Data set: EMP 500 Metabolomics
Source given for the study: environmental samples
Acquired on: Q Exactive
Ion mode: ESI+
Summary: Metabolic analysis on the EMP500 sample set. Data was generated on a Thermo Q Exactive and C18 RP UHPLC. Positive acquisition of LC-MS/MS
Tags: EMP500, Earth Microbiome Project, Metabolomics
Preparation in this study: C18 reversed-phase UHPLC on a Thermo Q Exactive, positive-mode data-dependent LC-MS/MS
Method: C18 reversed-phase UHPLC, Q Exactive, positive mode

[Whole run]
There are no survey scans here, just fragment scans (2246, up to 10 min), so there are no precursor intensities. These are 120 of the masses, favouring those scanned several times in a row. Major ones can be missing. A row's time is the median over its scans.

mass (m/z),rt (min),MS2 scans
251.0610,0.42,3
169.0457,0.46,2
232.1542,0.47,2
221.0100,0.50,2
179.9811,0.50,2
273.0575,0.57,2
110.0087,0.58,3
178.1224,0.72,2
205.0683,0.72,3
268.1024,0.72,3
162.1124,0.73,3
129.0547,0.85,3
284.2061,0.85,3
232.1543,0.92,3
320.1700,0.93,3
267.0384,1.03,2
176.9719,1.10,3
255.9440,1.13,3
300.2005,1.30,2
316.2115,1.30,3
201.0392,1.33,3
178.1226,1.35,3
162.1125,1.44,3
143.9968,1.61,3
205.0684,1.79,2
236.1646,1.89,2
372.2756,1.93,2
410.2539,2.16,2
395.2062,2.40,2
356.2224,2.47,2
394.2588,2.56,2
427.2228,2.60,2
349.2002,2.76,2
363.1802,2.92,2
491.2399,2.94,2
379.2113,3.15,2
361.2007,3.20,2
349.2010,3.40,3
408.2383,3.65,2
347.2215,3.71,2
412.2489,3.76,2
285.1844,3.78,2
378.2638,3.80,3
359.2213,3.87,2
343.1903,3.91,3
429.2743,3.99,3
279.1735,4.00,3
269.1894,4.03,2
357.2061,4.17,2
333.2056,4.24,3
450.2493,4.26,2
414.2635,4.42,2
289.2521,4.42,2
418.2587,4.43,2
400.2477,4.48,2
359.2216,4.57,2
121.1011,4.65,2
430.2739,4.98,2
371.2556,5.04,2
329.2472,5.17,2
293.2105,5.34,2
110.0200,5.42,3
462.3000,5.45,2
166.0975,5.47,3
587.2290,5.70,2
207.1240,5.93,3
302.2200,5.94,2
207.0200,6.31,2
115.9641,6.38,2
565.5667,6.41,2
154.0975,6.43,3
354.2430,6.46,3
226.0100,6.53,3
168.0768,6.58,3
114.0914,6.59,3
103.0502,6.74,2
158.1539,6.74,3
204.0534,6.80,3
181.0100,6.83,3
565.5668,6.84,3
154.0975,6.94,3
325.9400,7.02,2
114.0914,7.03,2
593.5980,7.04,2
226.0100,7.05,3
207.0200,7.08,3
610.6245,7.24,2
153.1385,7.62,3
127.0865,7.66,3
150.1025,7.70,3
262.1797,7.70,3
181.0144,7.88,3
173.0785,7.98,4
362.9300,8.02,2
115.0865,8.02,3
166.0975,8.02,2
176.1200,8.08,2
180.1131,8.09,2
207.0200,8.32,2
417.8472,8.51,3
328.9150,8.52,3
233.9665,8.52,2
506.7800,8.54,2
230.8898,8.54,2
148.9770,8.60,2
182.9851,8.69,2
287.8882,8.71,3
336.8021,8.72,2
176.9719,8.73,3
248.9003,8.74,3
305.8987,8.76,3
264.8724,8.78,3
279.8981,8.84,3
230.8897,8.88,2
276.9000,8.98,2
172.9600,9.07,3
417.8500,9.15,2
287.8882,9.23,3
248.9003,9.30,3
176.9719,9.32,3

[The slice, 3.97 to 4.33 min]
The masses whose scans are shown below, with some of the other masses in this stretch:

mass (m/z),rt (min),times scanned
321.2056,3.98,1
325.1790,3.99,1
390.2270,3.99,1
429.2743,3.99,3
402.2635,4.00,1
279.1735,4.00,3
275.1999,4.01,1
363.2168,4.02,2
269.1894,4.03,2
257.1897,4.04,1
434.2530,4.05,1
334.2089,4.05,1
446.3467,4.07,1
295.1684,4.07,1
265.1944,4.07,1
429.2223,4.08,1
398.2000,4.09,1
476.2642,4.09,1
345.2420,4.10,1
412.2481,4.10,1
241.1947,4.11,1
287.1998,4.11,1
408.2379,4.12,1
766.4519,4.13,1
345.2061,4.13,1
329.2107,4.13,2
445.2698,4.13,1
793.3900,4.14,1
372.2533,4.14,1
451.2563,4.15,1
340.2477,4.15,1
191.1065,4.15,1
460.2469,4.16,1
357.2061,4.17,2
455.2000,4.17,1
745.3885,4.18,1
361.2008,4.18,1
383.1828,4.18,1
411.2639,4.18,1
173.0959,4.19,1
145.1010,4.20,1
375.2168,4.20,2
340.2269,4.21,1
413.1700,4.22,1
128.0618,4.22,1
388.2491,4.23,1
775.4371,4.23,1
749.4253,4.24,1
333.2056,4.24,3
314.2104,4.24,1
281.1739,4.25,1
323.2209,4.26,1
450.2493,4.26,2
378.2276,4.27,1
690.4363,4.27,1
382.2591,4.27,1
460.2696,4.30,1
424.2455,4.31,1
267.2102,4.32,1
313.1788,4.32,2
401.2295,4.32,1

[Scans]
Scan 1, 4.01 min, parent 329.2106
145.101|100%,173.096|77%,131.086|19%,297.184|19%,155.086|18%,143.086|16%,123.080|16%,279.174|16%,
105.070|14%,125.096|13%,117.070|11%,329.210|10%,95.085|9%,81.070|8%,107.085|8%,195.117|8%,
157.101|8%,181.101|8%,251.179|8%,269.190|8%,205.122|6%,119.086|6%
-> Composition C21H29O3+; not identified further.
Peak assignments:
  81.070 C6H9+
  95.085 C7H11+
  105.070 C8H9+
  107.085 C8H11+
  117.070 C9H9+
  119.086 C9H11+
  123.080 C8H11O+
  125.096 C8H13O+
  143.086 C11H11+
  155.086 C12H11+
  157.101 C12H13+
  173.096 C12H13O+
  181.101 C14H13+
  195.117 C15H15+
  205.122 C13H17O2+
  251.179 C19H23+ (C2H6O3 lost)
  269.190 C19H25O+ (C2H4O2 lost)
  279.174 C20H23O+
  297.184 C20H25O2+ (CH4O lost)
  329.210 C21H29O3+ precursor

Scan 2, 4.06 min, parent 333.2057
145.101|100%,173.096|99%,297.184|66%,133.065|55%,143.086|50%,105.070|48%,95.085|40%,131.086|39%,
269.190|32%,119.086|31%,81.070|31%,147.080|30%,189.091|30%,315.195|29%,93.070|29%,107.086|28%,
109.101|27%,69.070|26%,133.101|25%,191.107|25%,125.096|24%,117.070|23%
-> Composition C20H29O4+; not identified further.
Peak assignments:
  69.070 C5H9+
  81.070 C6H9+
  93.070 C7H9+
  95.085 C7H11+
  105.070 C8H9+
  107.086 C8H11+
  109.101 C8H13+
  117.070 C9H9+
  119.086 C9H11+
  125.096 C8H13O+
  133.065 C9H9O+
  133.101 C10H13+
  143.086 C11H11+
  147.080 C10H11O+
  173.096 C12H13O+
  189.091 C12H13O2+
  191.107 C12H15O2+
  269.190 C19H25O+ (CH2O2 + H2O lost)
  297.184 C20H25O2+ (2 H2O lost)
  315.195 C20H27O3+ (H2O lost)

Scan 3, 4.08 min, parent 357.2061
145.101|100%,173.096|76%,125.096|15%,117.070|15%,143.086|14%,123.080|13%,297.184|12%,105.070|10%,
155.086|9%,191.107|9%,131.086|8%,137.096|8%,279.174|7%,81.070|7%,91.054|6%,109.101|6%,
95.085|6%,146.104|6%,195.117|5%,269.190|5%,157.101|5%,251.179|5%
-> Composition C22H29O4+; not identified further.
Peak assignments:
  81.070 C6H9+
  91.054 C7H7+
  95.085 C7H11+
  105.070 C8H9+
  109.101 C8H13+
  117.070 C9H9+
  123.080 C8H11O+
  125.096 C8H13O+
  137.096 C9H13O+
  143.086 C11H11+
  155.086 C12H11+
  157.101 C12H13+
  173.096 C12H13O+
  191.107 C12H15O2+
  195.117 C15H15+
  251.179 C19H23+
  269.190 C19H25O+ (C3H4O3 lost)
  279.174 C20H23O+ (C2H6O3 lost)
  297.184 C20H25O2+ (C2H4O2 lost)

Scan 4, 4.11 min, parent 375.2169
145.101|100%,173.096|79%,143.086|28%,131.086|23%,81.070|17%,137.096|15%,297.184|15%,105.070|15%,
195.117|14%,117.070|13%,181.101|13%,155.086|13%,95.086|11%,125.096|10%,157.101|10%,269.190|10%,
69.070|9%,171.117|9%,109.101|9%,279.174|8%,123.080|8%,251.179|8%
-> Ion C22H31O5+, likely [M+H]+ of C22H30O5; structure open.
Candidates for C22H30O5 [M+H]+, with the chance of each:
  CC(=O)OC1OC(=O)C(CCC=C(C)C)C2CCC(C)=CCC=C(C=O)C12, p=0.25
  other, p=0.75
Peak assignments:
  69.070 C5H9+
  81.070 C6H9+
  95.086 C7H11+
  105.070 C8H9+
  109.101 C8H13+
  117.070 C9H9+
  123.080 C8H11O+
  125.096 C8H13O+
  137.096 C9H13O+
  143.086 C11H11+
  155.086 C12H11+
  157.101 C12H13+
  171.117 C13H15+
  173.096 C12H13O+
  181.101 C14H13+
  195.117 C15H15+
  251.179 C19H23+
  269.190 C19H25O+
  279.174 C20H23O+
  297.184 C20H25O2+ (C2H6O3 lost)

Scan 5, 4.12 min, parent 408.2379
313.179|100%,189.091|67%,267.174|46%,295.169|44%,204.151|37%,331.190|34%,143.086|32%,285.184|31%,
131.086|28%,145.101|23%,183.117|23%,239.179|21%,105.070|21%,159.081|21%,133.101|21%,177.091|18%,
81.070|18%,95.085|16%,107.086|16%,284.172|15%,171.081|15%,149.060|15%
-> Ion C22H34NO6+, likely [M+NH4]+ of C22H30O6; structure open.
Peak assignments:
  81.070 C6H9+
  95.085 C7H11+
  105.070 C8H9+
  107.086 C8H11+
  133.101 C10H13+
  143.086 C11H11+
  149.060 C9H9O2+
  159.081 C11H11O+
  171.081 C12H11O+
  177.091 C11H13O2+
  183.117 C14H15+
  189.091 C12H13O2+
  204.151 C14H20O+•
  239.179 C18H23+
  267.174 C19H23O+
  285.184 C19H25O2+
  295.169 C20H23O2+
  313.179 C20H25O3+
  331.190 C20H27O4+ (C2H7NO2 lost)

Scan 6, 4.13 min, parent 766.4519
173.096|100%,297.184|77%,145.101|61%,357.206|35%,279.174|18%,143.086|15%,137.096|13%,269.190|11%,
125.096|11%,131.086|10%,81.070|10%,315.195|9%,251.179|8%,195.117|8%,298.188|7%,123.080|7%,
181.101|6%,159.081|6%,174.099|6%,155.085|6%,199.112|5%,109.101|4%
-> Comes out with scan 4, and together they fit one molecule, C22H30O5, as [M+H]+ there and [2M+NH4]+ here. The ion is then C44H64NO10+.
Peak assignments:
  81.070 C6H9+
  109.101 C8H13+
  123.080 C8H11O+
  125.096 C8H13O+
  137.096 C9H13O+
  143.086 C11H11+
  155.085 C12H11+
  159.081 C11H11O+
  173.096 C12H13O+
  181.101 C14H13+
  195.117 C15H15+
  199.112 C14H15O+
  251.179 C19H23+
  269.190 C19H25O+
  279.174 C20H23O+
  297.184 C20H25O2+
  315.195 C20H27O3+
  357.206 C22H29O4+

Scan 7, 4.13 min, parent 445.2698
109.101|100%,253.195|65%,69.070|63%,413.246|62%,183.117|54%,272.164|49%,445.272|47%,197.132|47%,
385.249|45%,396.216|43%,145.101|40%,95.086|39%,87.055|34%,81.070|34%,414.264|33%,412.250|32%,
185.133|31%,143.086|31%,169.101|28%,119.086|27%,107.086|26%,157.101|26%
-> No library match. Ranked ion formulas (unconfirmed): C25H37N2O5+, score 0.29. Neutral losses: C2H4O2 to 385.249. Small ions: 169.101 C13H13+, 157.101 C12H13+, 143.086 C11H11+, 119.086 C9H11+, 109.101 C8H13+, 107.086 C8H11+, 95.086 C7H11+, 87.055 C3H7N2O+, 81.070 C6H9+, 69.070 C5H9+.

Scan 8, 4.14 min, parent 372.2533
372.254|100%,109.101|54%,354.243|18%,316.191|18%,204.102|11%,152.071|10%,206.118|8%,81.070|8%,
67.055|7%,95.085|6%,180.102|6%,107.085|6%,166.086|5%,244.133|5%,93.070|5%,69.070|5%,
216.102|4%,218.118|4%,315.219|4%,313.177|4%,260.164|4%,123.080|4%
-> Ion C23H34NO3+, likely [M+H]+ of C23H33NO3; structure open.
Peak assignments:
  67.055 C5H7+
  69.070 C5H9+
  81.070 C6H9+
  93.070 C7H9+
  95.085 C7H11+
  107.085 C8H11+
  109.101 C8H13+
  123.080 C8H11O+
  152.071 C8H10NO2+
  166.086 C9H12NO2+
  180.102 C10H14NO2+
  204.102 C12H14NO2+
  206.118 C12H16NO2+
  216.102 C13H14NO2+
  218.118 C13H16NO2+
  244.133 C15H18NO2+
  260.164 C16H22NO2+
  316.191 C19H26NO3+ (C4H8 lost)
  354.243 C23H32NO2+ (H2O lost)
  372.254 C23H34NO3+ precursor

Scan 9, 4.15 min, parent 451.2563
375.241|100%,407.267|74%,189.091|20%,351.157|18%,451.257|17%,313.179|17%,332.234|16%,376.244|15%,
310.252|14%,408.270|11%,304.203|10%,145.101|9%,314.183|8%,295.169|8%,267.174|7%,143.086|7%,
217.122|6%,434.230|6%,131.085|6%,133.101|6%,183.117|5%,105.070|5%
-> Tentative composition C25H36N2NaO4+.
Peak assignments:
  105.070 C8H9+
  133.101 C10H13+
  143.086 C11H11+
  183.117 C14H15+
  189.091 C12H13O2+
  217.122 C14H17O2+
  267.174 C19H23O+
  295.169 C20H23O2+
  304.203 C20H27NNa+
  313.179 C20H25O3+
  332.234 C22H31NNa+
  351.157 C20H24NaO4+
  375.241 C23H32N2NaO+ (C2H4O3 lost)
  407.267 C24H36N2NaO2+ (CO2 lost)
  434.230 C25H33NNaO4+ (NH3 lost)
  451.257 C25H36N2NaO4+ precursor

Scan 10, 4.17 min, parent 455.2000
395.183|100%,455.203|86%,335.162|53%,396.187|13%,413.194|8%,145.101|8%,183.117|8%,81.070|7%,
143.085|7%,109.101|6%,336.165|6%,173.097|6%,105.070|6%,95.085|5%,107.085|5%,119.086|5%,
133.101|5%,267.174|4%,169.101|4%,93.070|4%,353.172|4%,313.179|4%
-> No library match. No confident formula. Small ions: 143.085 C11H11+, 119.086 C9H11+, 109.101 C8H13+, 107.085 C8H11+, 105.070 C8H9+, 95.085 C7H11+, 81.070 C6H9+.

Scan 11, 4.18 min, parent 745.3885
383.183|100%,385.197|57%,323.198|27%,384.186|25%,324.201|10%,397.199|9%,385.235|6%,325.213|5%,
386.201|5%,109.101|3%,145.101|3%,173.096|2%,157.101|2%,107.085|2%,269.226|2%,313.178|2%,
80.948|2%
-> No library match. Ranked ion formulas (unconfirmed): C39H57N2O12+, score 0.13.

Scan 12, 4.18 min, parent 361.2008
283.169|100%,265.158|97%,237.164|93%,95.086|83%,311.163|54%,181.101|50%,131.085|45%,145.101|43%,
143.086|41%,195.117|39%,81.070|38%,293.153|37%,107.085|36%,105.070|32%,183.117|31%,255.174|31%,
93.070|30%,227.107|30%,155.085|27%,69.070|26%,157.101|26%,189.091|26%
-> Ion C21H29O5+, likely [M+H]+ of C21H28O5; structure open.
Peak assignments:
  69.070 C5H9+
  81.070 C6H9+
  93.070 C7H9+
  95.086 C7H11+
  105.070 C8H9+
  107.085 C8H11+
  143.086 C11H11+
  155.085 C12H11+
  157.101 C12H13+
  181.101 C14H13+
  183.117 C14H15+
  189.091 C12H13O2+
  195.117 C15H15+
  227.107 C15H15O2+
  237.164 C18H21+
  255.174 C18H23O+
  265.158 C19H21O+
  283.169 C19H23O2+ (C2H6O3 lost)
  293.153 C20H21O2+
  311.163 C20H23O3+

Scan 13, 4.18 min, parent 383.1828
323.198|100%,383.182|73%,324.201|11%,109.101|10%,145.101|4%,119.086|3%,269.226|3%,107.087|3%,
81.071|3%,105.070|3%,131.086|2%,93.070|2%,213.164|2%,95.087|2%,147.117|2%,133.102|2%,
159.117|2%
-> Elutes with scan 12, and together they fit one molecule, C21H28O5, as [M+H]+ there and [M+Na]+ here. So this ion is probably C21H28NaO5+.
Candidates for C21H28O5 [M+Na]+, with the chance of each:
  Aldosterone, CC12CCC(=O)C=C1CCC1C2C(O)CC2(C=O)C(C(=O)CO)CCC12, p=0.13
  CC1=CC23C(=O)C(C(O)C(C)C4OC(=O)OC42C1)C1C(CC3C)C1(C)C, p=0.03
  other, p=0.84
Peak assignments:
  109.101 C8H13+
  383.182 C21H28NaO5+ precursor

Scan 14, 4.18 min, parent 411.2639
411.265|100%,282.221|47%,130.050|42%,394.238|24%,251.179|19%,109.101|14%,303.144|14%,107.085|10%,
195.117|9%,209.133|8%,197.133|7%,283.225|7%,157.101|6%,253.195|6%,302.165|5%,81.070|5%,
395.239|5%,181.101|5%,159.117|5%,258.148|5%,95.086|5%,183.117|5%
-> Tentative composition C25H35N2O3+.
Peak assignments:
  81.070 C6H9+
  95.086 C7H11+
  107.085 C8H11+
  109.101 C8H13+
  130.050 C5H8NO3+
  157.101 C12H13+
  159.117 C12H15+
  181.101 C14H13+
  183.117 C14H15+
  195.117 C15H15+
  197.133 C15H17+
  209.133 C16H17+
  251.179 C19H23+
  253.195 C19H25+
  258.148 C16H20NO2+
  282.221 C20H28N+
  394.238 C25H32NO3+ (NH3 lost)
  411.265 C25H35N2O3+ precursor

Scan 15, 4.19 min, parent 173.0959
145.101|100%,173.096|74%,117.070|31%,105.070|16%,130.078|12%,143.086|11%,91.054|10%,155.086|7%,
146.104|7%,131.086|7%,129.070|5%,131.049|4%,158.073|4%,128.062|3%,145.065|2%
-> Composition C12H13O+; not identified further.
Peak assignments:
  91.054 C7H7+ (C5H6O lost)
  105.070 C8H9+ (C4H4O lost)
  117.070 C9H9+ (C3H4O lost)
  129.070 C10H9+ (C2H4O lost)
  130.078 C10H10+•
  131.049 C9H7O+ (C3H6 lost)
  143.086 C11H11+ (CH2O lost)
  155.086 C12H11+ (H2O lost)
  173.096 C12H13O+ precursor

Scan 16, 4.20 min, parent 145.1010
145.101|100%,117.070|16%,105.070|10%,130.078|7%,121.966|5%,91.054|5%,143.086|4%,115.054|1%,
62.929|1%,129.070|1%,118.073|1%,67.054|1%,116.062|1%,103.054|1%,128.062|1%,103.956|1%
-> Composition C11H13+; not identified further.
Peak assignments:
  67.054 C5H7+ (C6H6 lost)
  91.054 C7H7+ (C4H6 lost)
  103.054 C8H7+ (C3H6 lost)
  105.070 C8H9+ (C3H4 lost)
  115.054 C9H7+ (C2H6 lost)
  117.070 C9H9+ (C2H4 lost)
  129.070 C10H9+ (CH4 lost)
  130.078 C10H10+•

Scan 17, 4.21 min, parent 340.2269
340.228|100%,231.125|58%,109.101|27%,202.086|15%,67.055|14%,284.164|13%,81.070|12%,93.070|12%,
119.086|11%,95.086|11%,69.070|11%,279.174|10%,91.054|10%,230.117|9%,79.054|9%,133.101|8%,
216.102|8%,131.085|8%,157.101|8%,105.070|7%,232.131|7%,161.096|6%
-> Tentative composition C22H30NO2+.
Peak assignments:
  67.055 C5H7+
  69.070 C5H9+
  79.054 C6H7+
  81.070 C6H9+
  91.054 C7H7+
  93.070 C7H9+
  95.086 C7H11+
  105.070 C8H9+
  109.101 C8H13+
  119.086 C9H11+
  133.101 C10H13+
  157.101 C12H13+
  161.096 C11H13O+
  202.086 C12H12NO2+
  216.102 C13H14NO2+
  230.117 C14H16NO2+
  231.125 C14H17NO2+•
  279.174 C20H23O+ (C2H7NO lost)
  284.164 C18H22NO2+ (C4H8 lost)
  340.228 C22H30NO2+ precursor

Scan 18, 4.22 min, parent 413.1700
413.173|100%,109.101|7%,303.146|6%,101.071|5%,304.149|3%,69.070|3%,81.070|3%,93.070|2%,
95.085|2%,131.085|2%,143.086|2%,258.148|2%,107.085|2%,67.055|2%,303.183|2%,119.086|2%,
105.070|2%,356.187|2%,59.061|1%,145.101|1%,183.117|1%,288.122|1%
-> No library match. Ranked ion formulas (unconfirmed): C22H25N2O6+, score 0.76. Top candidate: [M+H]+ of C22H24N2O6. If C22H25N2O6+: assigned ions: 288.122 C16H18NO4+, 258.148 C16H20NO2+, 183.117 C14H15+, 143.086 C11H11+, 119.086 C9H11+, 109.101 C8H13+, 107.085 C8H11+, 105.070 C8H9+, 101.071 C4H9N2O+, 95.085 C7H11+, 93.070 C7H9+, 81.070 C6H9+, 69.070 C5H9+, 67.055 C5H7+, 59.061 C2H7N2+.

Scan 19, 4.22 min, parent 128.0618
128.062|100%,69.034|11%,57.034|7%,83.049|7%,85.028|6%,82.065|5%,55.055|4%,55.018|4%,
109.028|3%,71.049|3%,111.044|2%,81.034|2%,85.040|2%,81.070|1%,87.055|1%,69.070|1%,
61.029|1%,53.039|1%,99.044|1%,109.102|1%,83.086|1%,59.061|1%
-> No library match. No confident formula. Small ions: 53.039 C4H5+.

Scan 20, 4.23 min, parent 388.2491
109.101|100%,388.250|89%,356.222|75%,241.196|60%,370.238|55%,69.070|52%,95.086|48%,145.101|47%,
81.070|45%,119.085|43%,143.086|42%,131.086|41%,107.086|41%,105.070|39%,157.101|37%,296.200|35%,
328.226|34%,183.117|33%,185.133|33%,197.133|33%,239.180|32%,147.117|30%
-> Tentative composition C23H34NO4+.
Peak assignments:
  69.070 C5H9+
  81.070 C6H9+
  95.086 C7H11+
  105.070 C8H9+
  107.086 C8H11+
  109.101 C8H13+
  119.085 C9H11+
  143.086 C11H11+
  147.117 C11H15+
  157.101 C12H13+
  183.117 C14H15+
  185.133 C14H17+
  197.133 C15H17+
  239.180 C18H23+
  241.196 C18H25+
  296.200 C20H26NO+ (C3H8O3 lost)
  328.226 C21H30NO2+ (C2H4O2 lost)
  356.222 C22H30NO3+ (CH4O lost)
  370.238 C23H32NO3+ (H2O lost)
  388.250 C23H34NO4+ precursor

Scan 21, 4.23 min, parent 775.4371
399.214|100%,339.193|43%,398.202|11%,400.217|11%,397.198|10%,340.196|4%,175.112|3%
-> Composition C44H64NaO10+; not identified further.
Peak assignments:
  339.193 C20H28NaO3+
  397.198 C22H30NaO5+
  399.214 C22H32NaO5+

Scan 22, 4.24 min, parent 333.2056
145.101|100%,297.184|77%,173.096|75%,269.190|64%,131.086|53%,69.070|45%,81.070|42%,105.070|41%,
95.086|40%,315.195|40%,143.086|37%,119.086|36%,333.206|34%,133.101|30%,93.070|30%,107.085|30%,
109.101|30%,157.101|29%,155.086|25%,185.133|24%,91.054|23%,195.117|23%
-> Composition C20H29O4+; not identified further.
Peak assignments:
  69.070 C5H9+
  81.070 C6H9+
  91.054 C7H7+
  93.070 C7H9+
  95.086 C7H11+
  105.070 C8H9+
  107.085 C8H11+
  109.101 C8H13+
  119.086 C9H11+
  133.101 C10H13+
  143.086 C11H11+
  155.086 C12H11+
  157.101 C12H13+
  173.096 C12H13O+
  185.133 C14H17+
  269.190 C19H25O+ (CH2O2 + H2O lost)
  297.184 C20H25O2+ (2 H2O lost)
  315.195 C20H27O3+ (H2O lost)
  333.206 C20H29O4+ precursor

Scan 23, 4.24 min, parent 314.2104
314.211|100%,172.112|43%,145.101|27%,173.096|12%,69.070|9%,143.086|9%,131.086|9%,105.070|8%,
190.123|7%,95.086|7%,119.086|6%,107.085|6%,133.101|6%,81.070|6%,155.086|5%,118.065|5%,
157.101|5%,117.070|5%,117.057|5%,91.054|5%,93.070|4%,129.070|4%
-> Composition C20H28NO2+; not identified further.
Peak assignments:
  69.070 C5H9+
  81.070 C6H9+
  91.054 C7H7+
  93.070 C7H9+
  95.086 C7H11+
  105.070 C8H9+
  107.085 C8H11+
  117.057 C8H7N+•
  117.070 C9H9+
  118.065 C8H8N+
  119.086 C9H11+
  129.070 C10H9+
  133.101 C10H13+
  143.086 C11H11+
  155.086 C12H11+
  157.101 C12H13+
  172.112 C12H14N+
  173.096 C12H13O+
  190.123 C12H16NO+
  314.211 C20H28NO2+ precursor

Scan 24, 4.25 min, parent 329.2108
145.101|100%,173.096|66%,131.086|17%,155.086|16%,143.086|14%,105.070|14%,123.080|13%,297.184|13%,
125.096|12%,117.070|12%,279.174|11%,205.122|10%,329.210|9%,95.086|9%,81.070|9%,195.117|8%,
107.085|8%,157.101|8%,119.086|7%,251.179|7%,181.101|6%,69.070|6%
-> Composition C21H29O3+; not identified further.
Peak assignments:
  69.070 C5H9+
  81.070 C6H9+
  95.086 C7H11+
  105.070 C8H9+
  107.085 C8H11+
  117.070 C9H9+
  119.086 C9H11+
  123.080 C8H11O+
  125.096 C8H13O+
  143.086 C11H11+
  155.086 C12H11+
  157.101 C12H13+
  173.096 C12H13O+
  181.101 C14H13+
  195.117 C15H15+
  205.122 C13H17O2+
  251.179 C19H23+ (C2H6O3 lost)
  279.174 C20H23O+
  297.184 C20H25O2+ (CH4O lost)
  329.210 C21H29O3+ precursor

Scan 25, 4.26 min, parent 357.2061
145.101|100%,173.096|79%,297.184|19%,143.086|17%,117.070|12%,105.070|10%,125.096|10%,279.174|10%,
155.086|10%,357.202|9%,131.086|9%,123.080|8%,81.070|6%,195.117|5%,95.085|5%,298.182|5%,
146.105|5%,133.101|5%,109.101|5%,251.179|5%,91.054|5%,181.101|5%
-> Elutes with scan 4, and together they fit one molecule, C22H30O5, as [M+H]+ there and [M+H-H2O]+ here. That would make the ion C22H29O4+.
Peak assignments:
  81.070 C6H9+
  91.054 C7H7+
  95.085 C7H11+
  105.070 C8H9+
  109.101 C8H13+
  117.070 C9H9+
  123.080 C8H11O+
  125.096 C8H13O+
  133.101 C10H13+
  143.086 C11H11+
  155.086 C12H11+
  173.096 C12H13O+
  181.101 C14H13+
  195.117 C15H15+
  251.179 C19H23+
  279.174 C20H23O+ (C2H6O3 lost)
  297.184 C20H25O2+ (C2H4O2 lost)
  357.202 C22H29O4+ precursor

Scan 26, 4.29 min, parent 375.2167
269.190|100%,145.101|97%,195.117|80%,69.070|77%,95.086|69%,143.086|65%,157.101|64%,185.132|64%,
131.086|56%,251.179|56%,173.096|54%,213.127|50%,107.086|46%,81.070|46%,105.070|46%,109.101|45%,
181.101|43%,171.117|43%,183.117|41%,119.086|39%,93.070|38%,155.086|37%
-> Ion C22H31O5+, likely [M+H]+ of C22H30O5; structure open. This scan alone may not settle the call.
Candidates for C22H30O5 [M+H]+, with the chance of each:
  CC(=O)OC1OC(=O)C(CCC=C(C)C)C2CCC(C)=CCC=C(C=O)C12, p=0.28
  other, p=0.72
Peak assignments:
  69.070 C5H9+
  81.070 C6H9+
  93.070 C7H9+
  95.086 C7H11+
  105.070 C8H9+
  107.086 C8H11+
  109.101 C8H13+
  119.086 C9H11+
  143.086 C11H11+
  155.086 C12H11+
  157.101 C12H13+
  171.117 C13H15+
  173.096 C12H13O+
  181.101 C14H13+
  183.117 C14H15+
  185.132 C14H17+
  195.117 C15H15+
  213.127 C15H17O+
  251.179 C19H23+
  269.190 C19H25O+

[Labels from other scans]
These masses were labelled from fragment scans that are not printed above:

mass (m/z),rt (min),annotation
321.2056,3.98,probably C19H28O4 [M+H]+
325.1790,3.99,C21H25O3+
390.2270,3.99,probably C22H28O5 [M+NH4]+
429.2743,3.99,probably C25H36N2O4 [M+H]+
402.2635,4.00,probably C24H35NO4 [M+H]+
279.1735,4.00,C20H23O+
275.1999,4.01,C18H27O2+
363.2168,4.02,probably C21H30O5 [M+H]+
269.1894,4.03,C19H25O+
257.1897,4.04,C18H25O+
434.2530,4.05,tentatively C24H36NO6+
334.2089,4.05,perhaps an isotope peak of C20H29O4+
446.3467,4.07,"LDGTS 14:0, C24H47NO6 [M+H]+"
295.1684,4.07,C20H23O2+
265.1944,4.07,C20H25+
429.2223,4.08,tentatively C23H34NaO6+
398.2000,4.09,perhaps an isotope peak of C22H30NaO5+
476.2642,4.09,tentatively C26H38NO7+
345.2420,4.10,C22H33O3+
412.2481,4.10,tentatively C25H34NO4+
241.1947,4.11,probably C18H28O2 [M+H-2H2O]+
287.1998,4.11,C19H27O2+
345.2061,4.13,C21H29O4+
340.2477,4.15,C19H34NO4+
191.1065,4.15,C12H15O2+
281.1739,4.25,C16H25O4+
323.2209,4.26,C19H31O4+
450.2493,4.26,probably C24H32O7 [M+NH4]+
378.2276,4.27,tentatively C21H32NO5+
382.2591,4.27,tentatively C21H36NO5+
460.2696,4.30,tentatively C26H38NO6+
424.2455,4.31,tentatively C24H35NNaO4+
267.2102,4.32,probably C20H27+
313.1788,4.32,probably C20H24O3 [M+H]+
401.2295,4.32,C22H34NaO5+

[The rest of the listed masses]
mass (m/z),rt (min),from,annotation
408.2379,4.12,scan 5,probably C22H30O6 [M+NH4]+
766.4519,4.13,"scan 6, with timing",probably [2M+NH4]+ of the molecule that gives 375.2168 (C22H30O5)
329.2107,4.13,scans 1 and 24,C21H29O3+
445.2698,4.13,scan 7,no label
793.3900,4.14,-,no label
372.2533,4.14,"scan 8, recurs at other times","probably C23H33NO3 [M+H]+ (perhaps background, or a peak's tail)"
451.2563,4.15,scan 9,tentatively C25H36N2NaO4+
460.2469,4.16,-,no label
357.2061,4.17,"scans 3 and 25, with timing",probably [M+H-H2O]+ of the molecule that gives 375.2168 (C22H30O5)
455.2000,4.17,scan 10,no label
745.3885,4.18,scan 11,no label
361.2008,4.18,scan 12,probably C21H28O5 [M+H]+
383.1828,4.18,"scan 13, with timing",probably [M+Na]+ of the molecule that gives 361.2008 (C21H28O5)
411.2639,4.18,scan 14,tentatively C25H35N2O3+
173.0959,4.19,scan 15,C12H13O+
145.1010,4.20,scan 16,C11H13+
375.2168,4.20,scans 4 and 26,probably C22H30O5 [M+H]+
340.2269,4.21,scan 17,tentatively C22H30NO2+
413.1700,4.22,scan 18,no label
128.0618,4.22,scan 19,no label
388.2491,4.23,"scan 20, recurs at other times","tentatively C23H34NO4+ (perhaps background, or a peak's tail)"
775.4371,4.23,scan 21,C44H64NaO10+
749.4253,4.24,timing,probably [2M+H]+ of the molecule that gives 375.2168 (C22H30O5)
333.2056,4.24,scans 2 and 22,C20H29O4+
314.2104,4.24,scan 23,C20H28NO2+
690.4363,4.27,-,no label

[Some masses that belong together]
- At 4.18 min, 2 masses probably come from one molecule, C21H28O5: 361.2008 [M+H]+ and 383.1828 [M+Na]+.
- At 4.20 min, 4 masses probably come from one molecule, C22H30O5: 375.2168 [M+H]+, 357.2061 [M+H-H2O]+, 749.4253 [2M+H]+ and 766.4519 [2M+NH4]+.